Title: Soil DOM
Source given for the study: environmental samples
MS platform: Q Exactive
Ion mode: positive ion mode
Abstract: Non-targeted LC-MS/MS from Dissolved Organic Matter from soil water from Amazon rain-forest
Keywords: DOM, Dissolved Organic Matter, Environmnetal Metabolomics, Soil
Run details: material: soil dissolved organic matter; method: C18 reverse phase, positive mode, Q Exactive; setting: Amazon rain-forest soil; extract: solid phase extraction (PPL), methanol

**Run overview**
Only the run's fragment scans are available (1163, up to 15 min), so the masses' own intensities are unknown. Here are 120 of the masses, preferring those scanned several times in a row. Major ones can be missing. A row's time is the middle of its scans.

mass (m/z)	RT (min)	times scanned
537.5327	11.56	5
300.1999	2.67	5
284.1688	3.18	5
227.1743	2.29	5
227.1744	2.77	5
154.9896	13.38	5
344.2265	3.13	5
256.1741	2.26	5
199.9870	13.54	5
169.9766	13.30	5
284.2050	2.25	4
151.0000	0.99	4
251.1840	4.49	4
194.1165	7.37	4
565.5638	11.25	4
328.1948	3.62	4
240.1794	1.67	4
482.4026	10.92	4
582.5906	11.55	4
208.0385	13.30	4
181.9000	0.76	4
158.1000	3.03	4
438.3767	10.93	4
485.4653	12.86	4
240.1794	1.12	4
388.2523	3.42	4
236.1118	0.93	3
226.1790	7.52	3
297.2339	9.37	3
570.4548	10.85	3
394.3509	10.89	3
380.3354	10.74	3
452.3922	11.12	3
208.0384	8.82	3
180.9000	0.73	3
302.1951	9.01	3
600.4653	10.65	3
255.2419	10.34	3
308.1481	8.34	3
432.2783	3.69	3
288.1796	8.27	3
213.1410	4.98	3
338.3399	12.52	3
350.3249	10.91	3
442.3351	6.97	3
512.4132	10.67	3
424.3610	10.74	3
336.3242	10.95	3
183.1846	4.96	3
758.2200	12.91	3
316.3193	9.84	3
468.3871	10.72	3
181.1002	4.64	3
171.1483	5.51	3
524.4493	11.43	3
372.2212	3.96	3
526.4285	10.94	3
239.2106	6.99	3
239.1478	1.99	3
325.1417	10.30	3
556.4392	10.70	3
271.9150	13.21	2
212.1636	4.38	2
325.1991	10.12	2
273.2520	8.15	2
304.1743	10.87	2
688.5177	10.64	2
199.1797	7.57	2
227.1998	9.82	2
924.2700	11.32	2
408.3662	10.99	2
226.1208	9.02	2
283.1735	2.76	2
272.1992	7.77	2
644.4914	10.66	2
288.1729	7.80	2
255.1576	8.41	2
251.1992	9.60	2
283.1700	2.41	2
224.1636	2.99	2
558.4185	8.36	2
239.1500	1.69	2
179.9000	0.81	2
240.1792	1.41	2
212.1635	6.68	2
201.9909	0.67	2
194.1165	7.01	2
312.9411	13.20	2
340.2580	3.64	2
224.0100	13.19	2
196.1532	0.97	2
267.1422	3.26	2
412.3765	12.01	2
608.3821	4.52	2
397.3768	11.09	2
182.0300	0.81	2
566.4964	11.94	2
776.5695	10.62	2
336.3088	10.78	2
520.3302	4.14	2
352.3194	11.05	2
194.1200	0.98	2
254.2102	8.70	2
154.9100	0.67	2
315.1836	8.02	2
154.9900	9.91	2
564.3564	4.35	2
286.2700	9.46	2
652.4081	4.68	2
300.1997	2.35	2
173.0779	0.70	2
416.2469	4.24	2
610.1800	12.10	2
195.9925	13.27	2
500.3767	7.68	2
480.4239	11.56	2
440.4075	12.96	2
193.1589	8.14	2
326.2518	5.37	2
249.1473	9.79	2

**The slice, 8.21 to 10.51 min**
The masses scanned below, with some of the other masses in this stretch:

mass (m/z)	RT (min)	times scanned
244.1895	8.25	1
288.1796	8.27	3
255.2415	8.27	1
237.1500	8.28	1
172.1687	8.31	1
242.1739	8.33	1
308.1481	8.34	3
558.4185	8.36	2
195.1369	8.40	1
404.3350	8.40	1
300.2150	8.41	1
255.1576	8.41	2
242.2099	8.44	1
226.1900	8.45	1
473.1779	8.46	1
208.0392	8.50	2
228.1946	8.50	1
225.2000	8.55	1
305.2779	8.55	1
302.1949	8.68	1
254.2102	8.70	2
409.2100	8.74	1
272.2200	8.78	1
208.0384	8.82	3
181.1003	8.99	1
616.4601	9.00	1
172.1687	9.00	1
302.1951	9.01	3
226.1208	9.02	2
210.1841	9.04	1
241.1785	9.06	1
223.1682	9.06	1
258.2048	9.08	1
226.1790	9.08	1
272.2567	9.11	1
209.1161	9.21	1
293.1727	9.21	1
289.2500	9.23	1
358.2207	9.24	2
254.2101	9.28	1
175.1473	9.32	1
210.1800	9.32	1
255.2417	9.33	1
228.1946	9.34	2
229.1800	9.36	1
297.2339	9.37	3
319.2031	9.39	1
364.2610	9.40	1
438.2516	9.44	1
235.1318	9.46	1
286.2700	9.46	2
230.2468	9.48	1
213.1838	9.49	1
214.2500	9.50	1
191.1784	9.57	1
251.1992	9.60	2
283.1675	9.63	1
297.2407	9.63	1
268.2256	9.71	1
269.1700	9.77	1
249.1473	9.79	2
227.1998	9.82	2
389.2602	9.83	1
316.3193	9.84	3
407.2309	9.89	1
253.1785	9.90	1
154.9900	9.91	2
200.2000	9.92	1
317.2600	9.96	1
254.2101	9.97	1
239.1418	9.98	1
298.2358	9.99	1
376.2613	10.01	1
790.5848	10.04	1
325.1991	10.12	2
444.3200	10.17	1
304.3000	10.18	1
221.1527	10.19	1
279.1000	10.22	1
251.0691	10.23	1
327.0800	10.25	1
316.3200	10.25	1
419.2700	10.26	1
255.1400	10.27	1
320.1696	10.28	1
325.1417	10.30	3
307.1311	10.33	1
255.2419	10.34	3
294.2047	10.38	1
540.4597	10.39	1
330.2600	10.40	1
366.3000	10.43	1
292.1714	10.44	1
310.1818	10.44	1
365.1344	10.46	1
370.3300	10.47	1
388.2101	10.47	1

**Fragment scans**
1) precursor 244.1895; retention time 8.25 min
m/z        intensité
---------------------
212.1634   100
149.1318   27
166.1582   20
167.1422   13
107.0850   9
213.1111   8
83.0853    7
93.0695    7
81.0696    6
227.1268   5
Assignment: C13H26NO3+; most likely C13H25NO3 as [M+H]+. No structure assigned.
Peak formulas, by exact mass:
212.1634 C12H22NO2+ (CH4O lost)
167.1422 C11H19O+ (C2H7NO2 lost)
166.1582 C11H20N+ (C2H6O3 lost)
149.1318 C11H17+
107.0850 C8H11+
93.0695 C7H9+
83.0853 C6H11+
81.0696 C6H9+

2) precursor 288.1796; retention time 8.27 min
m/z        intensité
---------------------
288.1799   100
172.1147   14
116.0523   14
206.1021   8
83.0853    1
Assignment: C15H30NS2+; most likely C15H29NS2 as [M+H]+. No structure assigned.
Candidates for C15H29NS2 [M+H]+, with the chance of each:
cyclohexyl N,N-dibutylcarbamodithioate, CCCCN(CCCC)C(=S)SC1CCCCC1 (0.46)
not listed (0.54)
Peak formulas, by exact mass:
288.1799 precursor
206.1021 C9H20NS2+ (C6H10 lost)
172.1147 C9H18NS+
116.0523 C5H10NS+
83.0853 C6H11+

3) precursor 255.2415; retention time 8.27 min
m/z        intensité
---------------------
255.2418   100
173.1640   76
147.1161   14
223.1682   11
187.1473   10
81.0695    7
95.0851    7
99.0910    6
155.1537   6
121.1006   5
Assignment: The ion is C15H31N2O+.
Candidates for C15H30N2O [M+H]+, with the chance of each:
cyclohexyl N,N-dibutylcarbamimidate, CCCCN(CCCC)C(=N)OC1CCCCC1 (0.20)
not listed (0.80)
Peak formulas, by exact mass:
255.2418 precursor
173.1640 C9H21N2O+ (C6H10 lost)
155.1537 C9H19N2+
121.1006 C9H13+
99.0910 C5H11N2+
95.0851 C7H11+
81.0695 C6H9+

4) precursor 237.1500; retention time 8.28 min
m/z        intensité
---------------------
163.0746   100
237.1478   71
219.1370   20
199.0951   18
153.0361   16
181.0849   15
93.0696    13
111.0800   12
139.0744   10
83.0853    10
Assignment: C14H21O3+; most likely C14H20O3 as [M+H]+. No structure assigned.
Peak formulas, by exact mass:
237.1478 precursor
219.1370 C14H19O2+ (H2O lost)
181.0849 C10H13O3+ (C4H8 lost)
163.0746 C10H11O2+ (C4H10O lost)
139.0744 C8H11O2+ (C6H10O lost)
111.0800 C7H11O+
93.0696 C7H9+
83.0853 C6H11+

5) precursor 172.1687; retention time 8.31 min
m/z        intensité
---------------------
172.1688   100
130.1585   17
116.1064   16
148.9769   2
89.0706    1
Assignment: C10H22NO+; most likely C10H21NO as [M+H]+. No structure assigned.
Candidates for C10H21NO [M+H]+, with the chance of each:
N,N-Dibutylacetamide, CCCCN(CCCC)C(C)=O (0.17)
not listed (0.83)
Peak formulas, by exact mass:
172.1688 precursor
130.1585 C8H20N+ (C2H2O lost)
116.1064 C6H14NO+ (C4H8 lost)

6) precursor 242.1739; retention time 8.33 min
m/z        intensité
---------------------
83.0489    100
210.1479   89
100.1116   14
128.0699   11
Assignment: The ion is C13H24NO3+.
Peak formulas, by exact mass:
210.1479 C12H20NO2+ (CH4O lost)
128.0699 C6H10NO2+
100.1116 C6H14N+
83.0489 C5H7O+

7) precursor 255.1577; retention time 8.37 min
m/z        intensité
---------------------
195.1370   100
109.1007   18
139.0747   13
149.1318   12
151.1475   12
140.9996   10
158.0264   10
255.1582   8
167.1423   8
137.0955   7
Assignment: C14H23O4+; most likely C14H22O4 as [M+H]+. No structure assigned.
Peak formulas, by exact mass:
255.1582 precursor
195.1370 C12H19O2+ (C2H4O2 lost)
167.1423 C11H19O+ (C3H4O3 lost)
151.1475 C11H19+
149.1318 C11H17+
139.0747 C8H11O2+
137.0955 C9H13O+
109.1007 C8H13+

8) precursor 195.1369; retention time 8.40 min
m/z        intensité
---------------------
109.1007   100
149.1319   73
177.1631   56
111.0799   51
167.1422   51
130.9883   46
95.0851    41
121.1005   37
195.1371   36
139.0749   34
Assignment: The ion is C12H19O2+.
Peak formulas, by exact mass:
195.1371 precursor
167.1422 C11H19O+ (CO lost)
149.1319 C11H17+ (CH2O2 lost)
139.0749 C8H11O2+ (C4H8 lost)
121.1005 C9H13+ (C3H6O2 lost)
111.0799 C7H11O+ (C5H8O lost)
109.1007 C8H13+ (C4H6O2 lost)
95.0851 C7H11+

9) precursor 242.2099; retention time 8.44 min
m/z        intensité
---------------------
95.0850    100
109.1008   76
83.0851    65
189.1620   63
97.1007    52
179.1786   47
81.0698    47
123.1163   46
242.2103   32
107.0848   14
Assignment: The ion is C14H28NO2+.
Peak formulas, by exact mass:
242.2103 precursor
189.1620 C14H21+ (2 H2O + NH3 lost)
179.1786 C13H23+ (CH5NO2 lost)
123.1163 C9H15+
109.1008 C8H13+
107.0848 C8H11+
97.1007 C7H13+
95.0850 C7H11+
83.0851 C6H11+
81.0698 C6H9+

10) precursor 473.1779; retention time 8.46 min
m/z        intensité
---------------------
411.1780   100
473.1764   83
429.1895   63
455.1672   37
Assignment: Ion formula probably C25H29O9+.
Peak formulas, by exact mass:
473.1764 precursor
455.1672 C25H27O8+ (H2O lost)
429.1895 C24H29O7+ (CO2 lost)
411.1780 C24H27O6+ (CH2O3 lost)

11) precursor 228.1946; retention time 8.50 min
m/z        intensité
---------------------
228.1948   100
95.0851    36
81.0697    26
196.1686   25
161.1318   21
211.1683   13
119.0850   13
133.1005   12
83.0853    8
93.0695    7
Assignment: C13H26NO2+; most likely C13H25NO2 as [M+H]+. No structure assigned.
Peak formulas, by exact mass:
228.1948 precursor
211.1683 C13H23O2+ (NH3 lost)
196.1686 C12H22NO+ (CH4O lost)
161.1318 C12H17+
133.1005 C10H13+
119.0850 C9H11+
95.0851 C7H11+
93.0695 C7H9+
83.0853 C6H11+
81.0697 C6H9+

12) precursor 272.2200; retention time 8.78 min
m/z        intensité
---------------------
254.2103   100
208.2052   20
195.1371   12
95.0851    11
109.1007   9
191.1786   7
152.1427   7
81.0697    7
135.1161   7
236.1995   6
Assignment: C15H30NO3+; most likely C15H29NO3 as [M+H]+. No structure assigned.
Candidates for C15H29NO3 [M+H]+, with the chance of each:
15-amino-15-oxopentadecanoic acid, NC(=O)CCCCCCCCCCCCCC(=O)O (in silico) (0.16)
not listed (0.84)
Peak formulas, by exact mass:
254.2103 C15H28NO2+ (H2O lost)
236.1995 C15H26NO+ (2 H2O lost)
208.2052 C14H26N+ (CH2O2 + H2O lost)
195.1371 C12H19O2+
191.1786 C14H23+
152.1427 C10H18N+
135.1161 C10H15+
109.1007 C8H13+
95.0851 C7H11+
81.0697 C6H9+

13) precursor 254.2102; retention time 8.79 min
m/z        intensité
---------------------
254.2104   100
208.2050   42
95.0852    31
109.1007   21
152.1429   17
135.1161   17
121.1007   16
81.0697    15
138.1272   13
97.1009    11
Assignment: The ion is C15H28NO2+.
Peak formulas, by exact mass:
254.2104 precursor
208.2050 C14H26N+ (CH2O2 lost)
152.1429 C10H18N+
138.1272 C9H16N+
135.1161 C10H15+
121.1007 C9H13+
109.1007 C8H13+
97.1009 C7H13+
95.0852 C7H11+
81.0697 C6H9+

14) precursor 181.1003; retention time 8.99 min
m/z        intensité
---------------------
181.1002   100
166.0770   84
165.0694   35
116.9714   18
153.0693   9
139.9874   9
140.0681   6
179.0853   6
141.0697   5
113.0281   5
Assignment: Ion formula probably C14H13+.
Peak formulas, by exact mass:
181.1002 precursor
166.0770 C13H10+•
165.0694 C13H9+ (CH4 lost)
153.0693 C12H9+ (C2H4 lost)
141.0697 C11H9+ (C3H4 lost)

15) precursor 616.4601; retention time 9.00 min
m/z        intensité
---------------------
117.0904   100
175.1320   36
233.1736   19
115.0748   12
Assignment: [M+NH4]+ of C30H62O11: PPG (10), CC(O)COC(C)COC(C)COC(C)COC(C)COC(C)COC(C)COC(C)COC(C)COC(C)CO, or an isomer much like it.
Candidates for C30H62O11 [M+NH4]+, with the chance of each:
PPG (10), CC(O)COC(C)COC(C)COC(C)COC(C)COC(C)COC(C)COC(C)COC(C)COC(C)CO (0.47)
CC(O)COC(C)COC(C)COC(C)COC(C)COCC(C)OCC(C)OCC(C)OCC(C)OCC(C)O (0.10)
not listed (0.43)
Peak formulas, by exact mass:
233.1736 C12H25O4+
175.1320 C9H19O3+
117.0904 C6H13O2+
115.0748 C6H11O2+

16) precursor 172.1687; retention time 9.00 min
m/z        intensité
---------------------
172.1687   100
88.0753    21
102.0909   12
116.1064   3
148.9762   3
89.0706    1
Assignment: C10H22NO+; most likely C10H21NO as [M+H]+. No structure assigned.
Candidates for C10H21NO [M+H]+, with the chance of each:
Decanamide, CCCCCCCCCC(N)=O (0.12)
N,N-Dimethyloctanamide, CCCCCCCC(=O)N(C)C (0.07)
not listed (0.81)
Peak formulas, by exact mass:
172.1687 precursor
116.1064 C6H14NO+ (C4H8 lost)
102.0909 C5H12NO+ (C5H10 lost)
88.0753 C4H10NO+ (C6H12 lost)

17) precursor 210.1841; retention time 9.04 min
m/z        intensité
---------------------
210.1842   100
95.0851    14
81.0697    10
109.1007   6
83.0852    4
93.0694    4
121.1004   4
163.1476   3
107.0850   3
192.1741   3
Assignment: The ion is C13H24NO+.
Peak formulas, by exact mass:
210.1842 precursor
192.1741 C13H22N+ (H2O lost)
163.1476 C12H19+ (CH5NO lost)
121.1004 C9H13+ (C4H11NO lost)
109.1007 C8H13+
107.0850 C8H11+
95.0851 C7H11+
93.0694 C7H9+
83.0852 C6H11+
81.0697 C6H9+

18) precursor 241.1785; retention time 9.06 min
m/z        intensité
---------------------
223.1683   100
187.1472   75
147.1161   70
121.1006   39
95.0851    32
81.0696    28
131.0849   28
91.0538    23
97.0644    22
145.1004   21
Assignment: A weak lead: FA 14:2;O, C14H24O3, [M+H]+.
Peak formulas, by exact mass:
223.1683 C14H23O2+ (H2O lost)
187.1472 C14H19+ (3 H2O lost)
147.1161 C11H15+
145.1004 C11H13+
131.0849 C10H11+
121.1006 C9H13+
97.0644 C6H9O+
95.0851 C7H11+
91.0538 C7H7+
81.0696 C6H9+

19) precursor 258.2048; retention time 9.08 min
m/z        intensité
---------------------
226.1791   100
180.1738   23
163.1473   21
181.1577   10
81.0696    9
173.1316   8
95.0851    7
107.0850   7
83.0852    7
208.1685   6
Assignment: Elutes with scan 18, and together they fit one molecule, C14H24O3, as [M+H]+ there and [M+NH4]+ here. The ion is then C14H28NO3+.
Peak formulas, by exact mass:
226.1791 C13H24NO2+ (CH4O lost)
208.1685 C13H22NO+
181.1577 C12H21O+ (C2H7NO2 lost)
180.1738 C12H22N+ (C2H6O3 lost)
173.1316 C13H17+
163.1473 C12H19+
107.0850 C8H11+
95.0851 C7H11+
83.0852 C6H11+
81.0696 C6H9+

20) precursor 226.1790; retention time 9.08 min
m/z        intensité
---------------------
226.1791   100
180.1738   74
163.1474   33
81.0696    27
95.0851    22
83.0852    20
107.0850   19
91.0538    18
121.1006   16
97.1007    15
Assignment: Level 3: related to the [M+H-H2O]+ ion of Brassylic acid, O=C(O)CCCCCCCCCCCC(=O)O, with +HN -O (-0.9840 Da). Ion formula C13H24NO2+. The formula is firmer than the structure.
Peak formulas, by exact mass:
226.1791 precursor
180.1738 C12H22N+ (CH2O2 lost)
163.1474 C12H19+ (CH5NO2 lost)
121.1006 C9H13+
107.0850 C8H11+
97.1007 C7H13+
95.0851 C7H11+
91.0538 C7H7+
83.0852 C6H11+
81.0696 C6H9+

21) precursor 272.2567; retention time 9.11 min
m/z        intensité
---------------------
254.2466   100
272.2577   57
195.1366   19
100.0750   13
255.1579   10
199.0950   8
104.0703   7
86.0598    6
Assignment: C16H34NO2+; most likely C16H33NO2 as [M+H]+. No structure assigned.
Candidates for C16H33NO2 [M+H]+, with the chance of each:
CCCCCCCCCCCCN1CCOC(O)C1 (in silico) (0.11)
not listed (0.89)
Peak formulas, by exact mass:
272.2577 precursor
254.2466 C16H32NO+ (H2O lost)
104.0703 C4H10NO2+
100.0750 C5H10NO+
86.0598 C4H8NO+

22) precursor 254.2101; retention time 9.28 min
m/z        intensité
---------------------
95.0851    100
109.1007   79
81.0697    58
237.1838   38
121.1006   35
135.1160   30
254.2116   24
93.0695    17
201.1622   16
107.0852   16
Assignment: The ion is C15H28NO2+.
Peak formulas, by exact mass:
254.2116 precursor
237.1838 C15H25O2+ (NH3 lost)
201.1622 C15H21+ (2 H2O + NH3 lost)
135.1160 C10H15+
121.1006 C9H13+
109.1007 C8H13+
107.0852 C8H11+
95.0851 C7H11+
93.0695 C7H9+
81.0697 C6H9+

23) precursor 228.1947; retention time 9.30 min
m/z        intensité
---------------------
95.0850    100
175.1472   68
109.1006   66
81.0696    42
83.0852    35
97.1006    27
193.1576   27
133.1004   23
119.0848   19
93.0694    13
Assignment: The ion is C13H26NO2+.
Peak formulas, by exact mass:
193.1576 C13H21O+ (H2O + NH3 lost)
175.1472 C13H19+ (2 H2O + NH3 lost)
133.1004 C10H13+
119.0848 C9H11+
109.1006 C8H13+
97.1006 C7H13+
95.0850 C7H11+
93.0694 C7H9+
83.0852 C6H11+
81.0696 C6H9+

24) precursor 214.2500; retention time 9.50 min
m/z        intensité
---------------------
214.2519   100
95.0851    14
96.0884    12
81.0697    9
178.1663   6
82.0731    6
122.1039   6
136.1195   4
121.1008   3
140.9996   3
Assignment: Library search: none. No confident formula.

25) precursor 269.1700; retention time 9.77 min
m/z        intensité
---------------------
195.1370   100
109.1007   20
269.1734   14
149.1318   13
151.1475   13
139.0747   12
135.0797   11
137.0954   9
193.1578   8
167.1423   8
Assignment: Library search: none. No confident formula.

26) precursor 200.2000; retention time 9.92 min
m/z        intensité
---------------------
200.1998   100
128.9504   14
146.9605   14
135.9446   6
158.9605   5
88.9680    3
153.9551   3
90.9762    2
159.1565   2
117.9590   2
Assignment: Ion formula probably C12H26NO+.

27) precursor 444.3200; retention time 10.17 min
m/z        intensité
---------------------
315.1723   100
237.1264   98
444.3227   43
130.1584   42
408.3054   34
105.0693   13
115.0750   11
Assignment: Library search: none. No confident formula. By mass alone: 130.1584 C8H20N+, 115.0750 C6H11O2+, 105.0693 C8H9+.

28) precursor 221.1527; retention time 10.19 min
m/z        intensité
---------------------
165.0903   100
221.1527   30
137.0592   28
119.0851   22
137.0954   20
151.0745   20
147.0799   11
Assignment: [M+H]+ of C14H20O2; best candidate, uncertain: 2,6-Di-tert-butyl-1,4-benzoquinone, CC(C)(C)C1=CC(=O)C=C(C(C)(C)C)C1=O.
Candidates for C14H20O2 [M+H]+, with the chance of each:
2,6-Di-tert-butyl-1,4-benzoquinone, CC(C)(C)C1=CC(=O)C=C(C(C)(C)C)C1=O (0.63)
CC(C)(C)C1=CC(=O)C(C(C)(C)C)=CC1=O (0.07)
2,2,5,7,8-Pentamethyl-6-chromanol, Cc1c(C)c2c(c(C)c1O)CCC(C)(C)O2 (0.06)
2,6-di(butan-2-yl)cyclohexa-2,5-diene-1,4-dione, CCC(C)C1=CC(=O)C=C(C(C)CC)C1=O (0.04)
not listed (0.20)
Peak formulas, by exact mass:
221.1527 precursor
165.0903 C10H13O2+ (C4H8 lost)
151.0745 C9H11O2+ (C5H10 lost)
147.0799 C10H11O+ (C4H10O lost)
137.0954 C9H13O+ (C5H8O lost)
137.0592 C8H9O2+ (C6H12 lost)
119.0851 C9H11+

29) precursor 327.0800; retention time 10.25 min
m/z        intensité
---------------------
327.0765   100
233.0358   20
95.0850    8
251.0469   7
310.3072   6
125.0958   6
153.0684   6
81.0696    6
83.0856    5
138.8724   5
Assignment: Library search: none. No confident formula. By mass alone: 125.0958 C8H13O+, 95.0850 C7H11+, 83.0856 C6H11+, 81.0696 C6H9+.

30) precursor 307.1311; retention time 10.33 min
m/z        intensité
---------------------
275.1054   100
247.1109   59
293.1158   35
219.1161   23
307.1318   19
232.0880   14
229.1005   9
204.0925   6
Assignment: Ion formula probably C20H19O3+.
Peak formulas, by exact mass:
307.1318 precursor
293.1158 C19H17O3+ (CH2 lost)
275.1054 C19H15O2+ (CH4O lost)
247.1109 C18H15O+ (C2H4O2 lost)
232.0880 C17H12O+•
229.1005 C18H13+ (C2H6O3 lost)
219.1161 C17H15+ (C3H4O3 lost)

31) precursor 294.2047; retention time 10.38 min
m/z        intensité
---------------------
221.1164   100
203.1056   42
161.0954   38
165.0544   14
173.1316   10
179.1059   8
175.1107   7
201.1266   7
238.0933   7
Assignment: The ion is C17H28NO3+.
Peak formulas, by exact mass:
221.1164 C13H17O3+ (C4H11N lost)
201.1266 C14H17O+
179.1059 C11H15O2+
175.1107 C12H15O+
173.1316 C13H17+
165.0544 C9H9O3+
161.0954 C11H13O+

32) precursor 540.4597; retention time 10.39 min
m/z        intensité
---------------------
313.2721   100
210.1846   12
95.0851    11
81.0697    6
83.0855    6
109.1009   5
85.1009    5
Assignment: Ion formula probably C32H62NO5+.
Peak formulas, by exact mass:
313.2721 C19H37O3+
210.1846 C13H24NO+
109.1009 C8H13+
95.0851 C7H11+
85.1009 C6H13+
83.0855 C6H11+
81.0697 C6H9+

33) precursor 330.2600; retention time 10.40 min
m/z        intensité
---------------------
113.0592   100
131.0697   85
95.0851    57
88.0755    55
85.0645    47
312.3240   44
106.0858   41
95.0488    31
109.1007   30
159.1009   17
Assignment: The ion is C16H37NNaO4+. This ion alone may not settle the call.
Peak formulas, by exact mass:
159.1009 C8H15O3+
131.0697 C6H11O3+
113.0592 C6H9O2+
109.1007 C8H13+
106.0858 C4H12NO2+
95.0851 C7H11+
95.0488 C6H7O+
88.0755 C4H10NO+
85.0645 C5H9O+

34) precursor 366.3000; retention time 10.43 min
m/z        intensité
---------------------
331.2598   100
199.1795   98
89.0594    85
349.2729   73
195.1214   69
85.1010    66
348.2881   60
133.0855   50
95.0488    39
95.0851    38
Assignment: The ion is C22H40NO3+.
Peak formulas, by exact mass:
349.2729 C22H37O3+ (NH3 lost)
348.2881 C22H38NO2+ (H2O lost)
95.0851 C7H11+
95.0488 C6H7O+
85.1010 C6H13+

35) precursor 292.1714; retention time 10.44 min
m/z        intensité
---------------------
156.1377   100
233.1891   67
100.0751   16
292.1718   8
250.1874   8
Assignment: The ion is C17H26NOS+. This ion alone may not settle the call.
Peak formulas, by exact mass:
292.1718 precursor
233.1891 C16H25O+ (CHNS lost)
156.1377 C9H18NO+
100.0751 C5H10NO+

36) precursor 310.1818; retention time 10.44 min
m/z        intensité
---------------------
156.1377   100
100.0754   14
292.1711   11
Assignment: C17H28NO2S+; most likely C17H27NO2S as [M+H]+. No structure assigned.
Peak formulas, by exact mass:
292.1711 C17H26NOS+ (H2O lost)
156.1377 C9H18NO+
100.0754 C5H10NO+

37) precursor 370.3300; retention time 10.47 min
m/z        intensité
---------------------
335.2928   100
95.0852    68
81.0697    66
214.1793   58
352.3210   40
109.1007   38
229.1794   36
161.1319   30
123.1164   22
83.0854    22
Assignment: The ion is C22H44NO3+.
Peak formulas, by exact mass:
335.2928 C22H39O2+ (H2O + NH3 lost)
229.1794 C13H25O3+
214.1793 C12H24NO2+
161.1319 C12H17+
123.1164 C9H15+
109.1007 C8H13+
95.0852 C7H11+
83.0854 C6H11+
81.0697 C6H9+

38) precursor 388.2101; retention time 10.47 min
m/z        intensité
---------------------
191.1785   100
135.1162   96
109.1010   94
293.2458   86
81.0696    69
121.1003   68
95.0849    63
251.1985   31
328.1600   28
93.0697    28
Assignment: Ion formula probably C22H30NO5+.
Peak formulas, by exact mass:
251.1985 C16H27O2+
191.1785 C14H23+
135.1162 C10H15+
121.1003 C9H13+
109.1010 C8H13+
95.0849 C7H11+
93.0697 C7H9+
81.0696 C6H9+

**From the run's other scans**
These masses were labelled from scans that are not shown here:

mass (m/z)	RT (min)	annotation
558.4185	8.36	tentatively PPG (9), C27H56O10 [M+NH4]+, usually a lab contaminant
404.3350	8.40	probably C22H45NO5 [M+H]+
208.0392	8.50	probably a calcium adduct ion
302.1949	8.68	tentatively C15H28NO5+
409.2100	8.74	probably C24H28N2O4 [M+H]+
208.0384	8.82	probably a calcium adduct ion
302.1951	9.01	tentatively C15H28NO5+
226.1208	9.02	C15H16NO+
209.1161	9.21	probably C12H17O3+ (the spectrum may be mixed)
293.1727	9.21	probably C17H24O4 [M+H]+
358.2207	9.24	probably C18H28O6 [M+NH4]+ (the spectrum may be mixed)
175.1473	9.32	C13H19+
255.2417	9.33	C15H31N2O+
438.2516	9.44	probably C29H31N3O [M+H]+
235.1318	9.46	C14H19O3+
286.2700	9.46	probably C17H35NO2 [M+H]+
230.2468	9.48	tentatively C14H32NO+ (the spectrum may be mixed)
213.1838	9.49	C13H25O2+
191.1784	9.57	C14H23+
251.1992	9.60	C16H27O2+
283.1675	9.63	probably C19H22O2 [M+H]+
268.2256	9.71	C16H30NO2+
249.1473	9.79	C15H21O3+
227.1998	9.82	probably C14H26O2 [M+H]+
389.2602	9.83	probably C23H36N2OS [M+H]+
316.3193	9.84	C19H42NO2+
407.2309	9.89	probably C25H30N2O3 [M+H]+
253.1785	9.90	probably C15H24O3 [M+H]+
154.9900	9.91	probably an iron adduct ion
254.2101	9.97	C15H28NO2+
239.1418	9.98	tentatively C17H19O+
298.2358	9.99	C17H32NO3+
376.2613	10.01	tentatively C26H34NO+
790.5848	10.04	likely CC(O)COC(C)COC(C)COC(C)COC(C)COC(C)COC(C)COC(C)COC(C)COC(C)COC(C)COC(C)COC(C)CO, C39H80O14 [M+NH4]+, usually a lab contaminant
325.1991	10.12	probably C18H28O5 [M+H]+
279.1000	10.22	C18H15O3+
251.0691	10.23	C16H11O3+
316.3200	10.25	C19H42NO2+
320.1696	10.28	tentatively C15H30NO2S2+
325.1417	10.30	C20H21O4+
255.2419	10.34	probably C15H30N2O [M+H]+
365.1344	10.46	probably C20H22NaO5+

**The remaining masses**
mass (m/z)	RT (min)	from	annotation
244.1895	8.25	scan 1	probably C13H25NO3 [M+H]+
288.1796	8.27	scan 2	probably C15H29NS2 [M+H]+
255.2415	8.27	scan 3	C15H31N2O+
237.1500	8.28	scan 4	probably C14H20O3 [M+H]+
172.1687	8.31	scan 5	probably C10H21NO [M+H]+
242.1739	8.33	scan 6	C13H24NO3+
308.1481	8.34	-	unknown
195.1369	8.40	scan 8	C12H19O2+
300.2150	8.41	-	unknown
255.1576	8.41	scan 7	probably C14H22O4 [M+H]+
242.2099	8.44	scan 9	C14H28NO2+
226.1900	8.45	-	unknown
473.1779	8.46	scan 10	tentatively C25H29O9+
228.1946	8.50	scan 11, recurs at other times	probably C13H25NO2 [M+H]+ (perhaps background, or a peak's tail)
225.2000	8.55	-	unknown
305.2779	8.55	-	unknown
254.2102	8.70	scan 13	C15H28NO2+
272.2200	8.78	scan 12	probably C15H29NO3 [M+H]+
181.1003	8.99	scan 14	tentatively C14H13+
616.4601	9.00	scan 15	PPG (10) or an isomer, C30H62O11 [M+NH4]+, usually a lab contaminant
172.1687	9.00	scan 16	probably C10H21NO [M+H]+
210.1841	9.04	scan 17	C13H24NO+
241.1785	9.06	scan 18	tentatively FA 14:2;O, C14H24O3 [M+H]+
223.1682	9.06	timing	probably [M+H-H2O]+ of the molecule that gives 241.1785 (tentatively FA 14:2;O)
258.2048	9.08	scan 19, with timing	probably [M+NH4]+ of the molecule that gives 241.1785 (tentatively FA 14:2;O)
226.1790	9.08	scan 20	C13H24NO2+
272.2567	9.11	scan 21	probably C16H33NO2 [M+H]+
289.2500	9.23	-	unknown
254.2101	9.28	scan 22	C15H28NO2+
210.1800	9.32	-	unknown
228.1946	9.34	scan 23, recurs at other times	C13H26NO2+ (perhaps background, or a peak's tail)
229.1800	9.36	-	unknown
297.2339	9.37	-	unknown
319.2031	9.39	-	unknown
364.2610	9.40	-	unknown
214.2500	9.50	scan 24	unknown
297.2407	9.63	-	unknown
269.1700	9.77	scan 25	unknown
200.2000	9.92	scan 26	tentatively C12H26NO+
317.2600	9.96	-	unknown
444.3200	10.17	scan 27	unknown
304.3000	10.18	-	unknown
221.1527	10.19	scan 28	tentatively 2,6-Di-tert-butyl-1,4-benzoquinone, C14H20O2 [M+H]+, usually a lab contaminant
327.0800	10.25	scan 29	unknown
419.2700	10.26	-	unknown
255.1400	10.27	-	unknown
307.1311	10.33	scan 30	tentatively C20H19O3+
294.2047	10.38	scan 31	C17H28NO3+
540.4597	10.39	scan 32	tentatively C32H62NO5+
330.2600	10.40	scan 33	probably C16H37NNaO4+
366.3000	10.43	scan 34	C22H40NO3+
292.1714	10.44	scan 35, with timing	probably [M+H-H2O]+ of the molecule that gives 310.1818 (C17H27NO2S)
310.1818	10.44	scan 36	probably C17H27NO2S [M+H]+
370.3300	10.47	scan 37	C22H44NO3+
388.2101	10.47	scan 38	tentatively C22H30NO5+

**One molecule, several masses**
- At 9.06 min, 3 masses probably come from one molecule, tentatively FA 14:2;O (C14H24O3): 241.1785 [M+H]+, 258.2048 [M+NH4]+ and 223.1682 [M+H-H2O]+.
- At 10.44 min, 2 masses probably come from one molecule, C17H27NO2S: 310.1818 [M+H]+ and 292.1714 [M+H-H2O]+.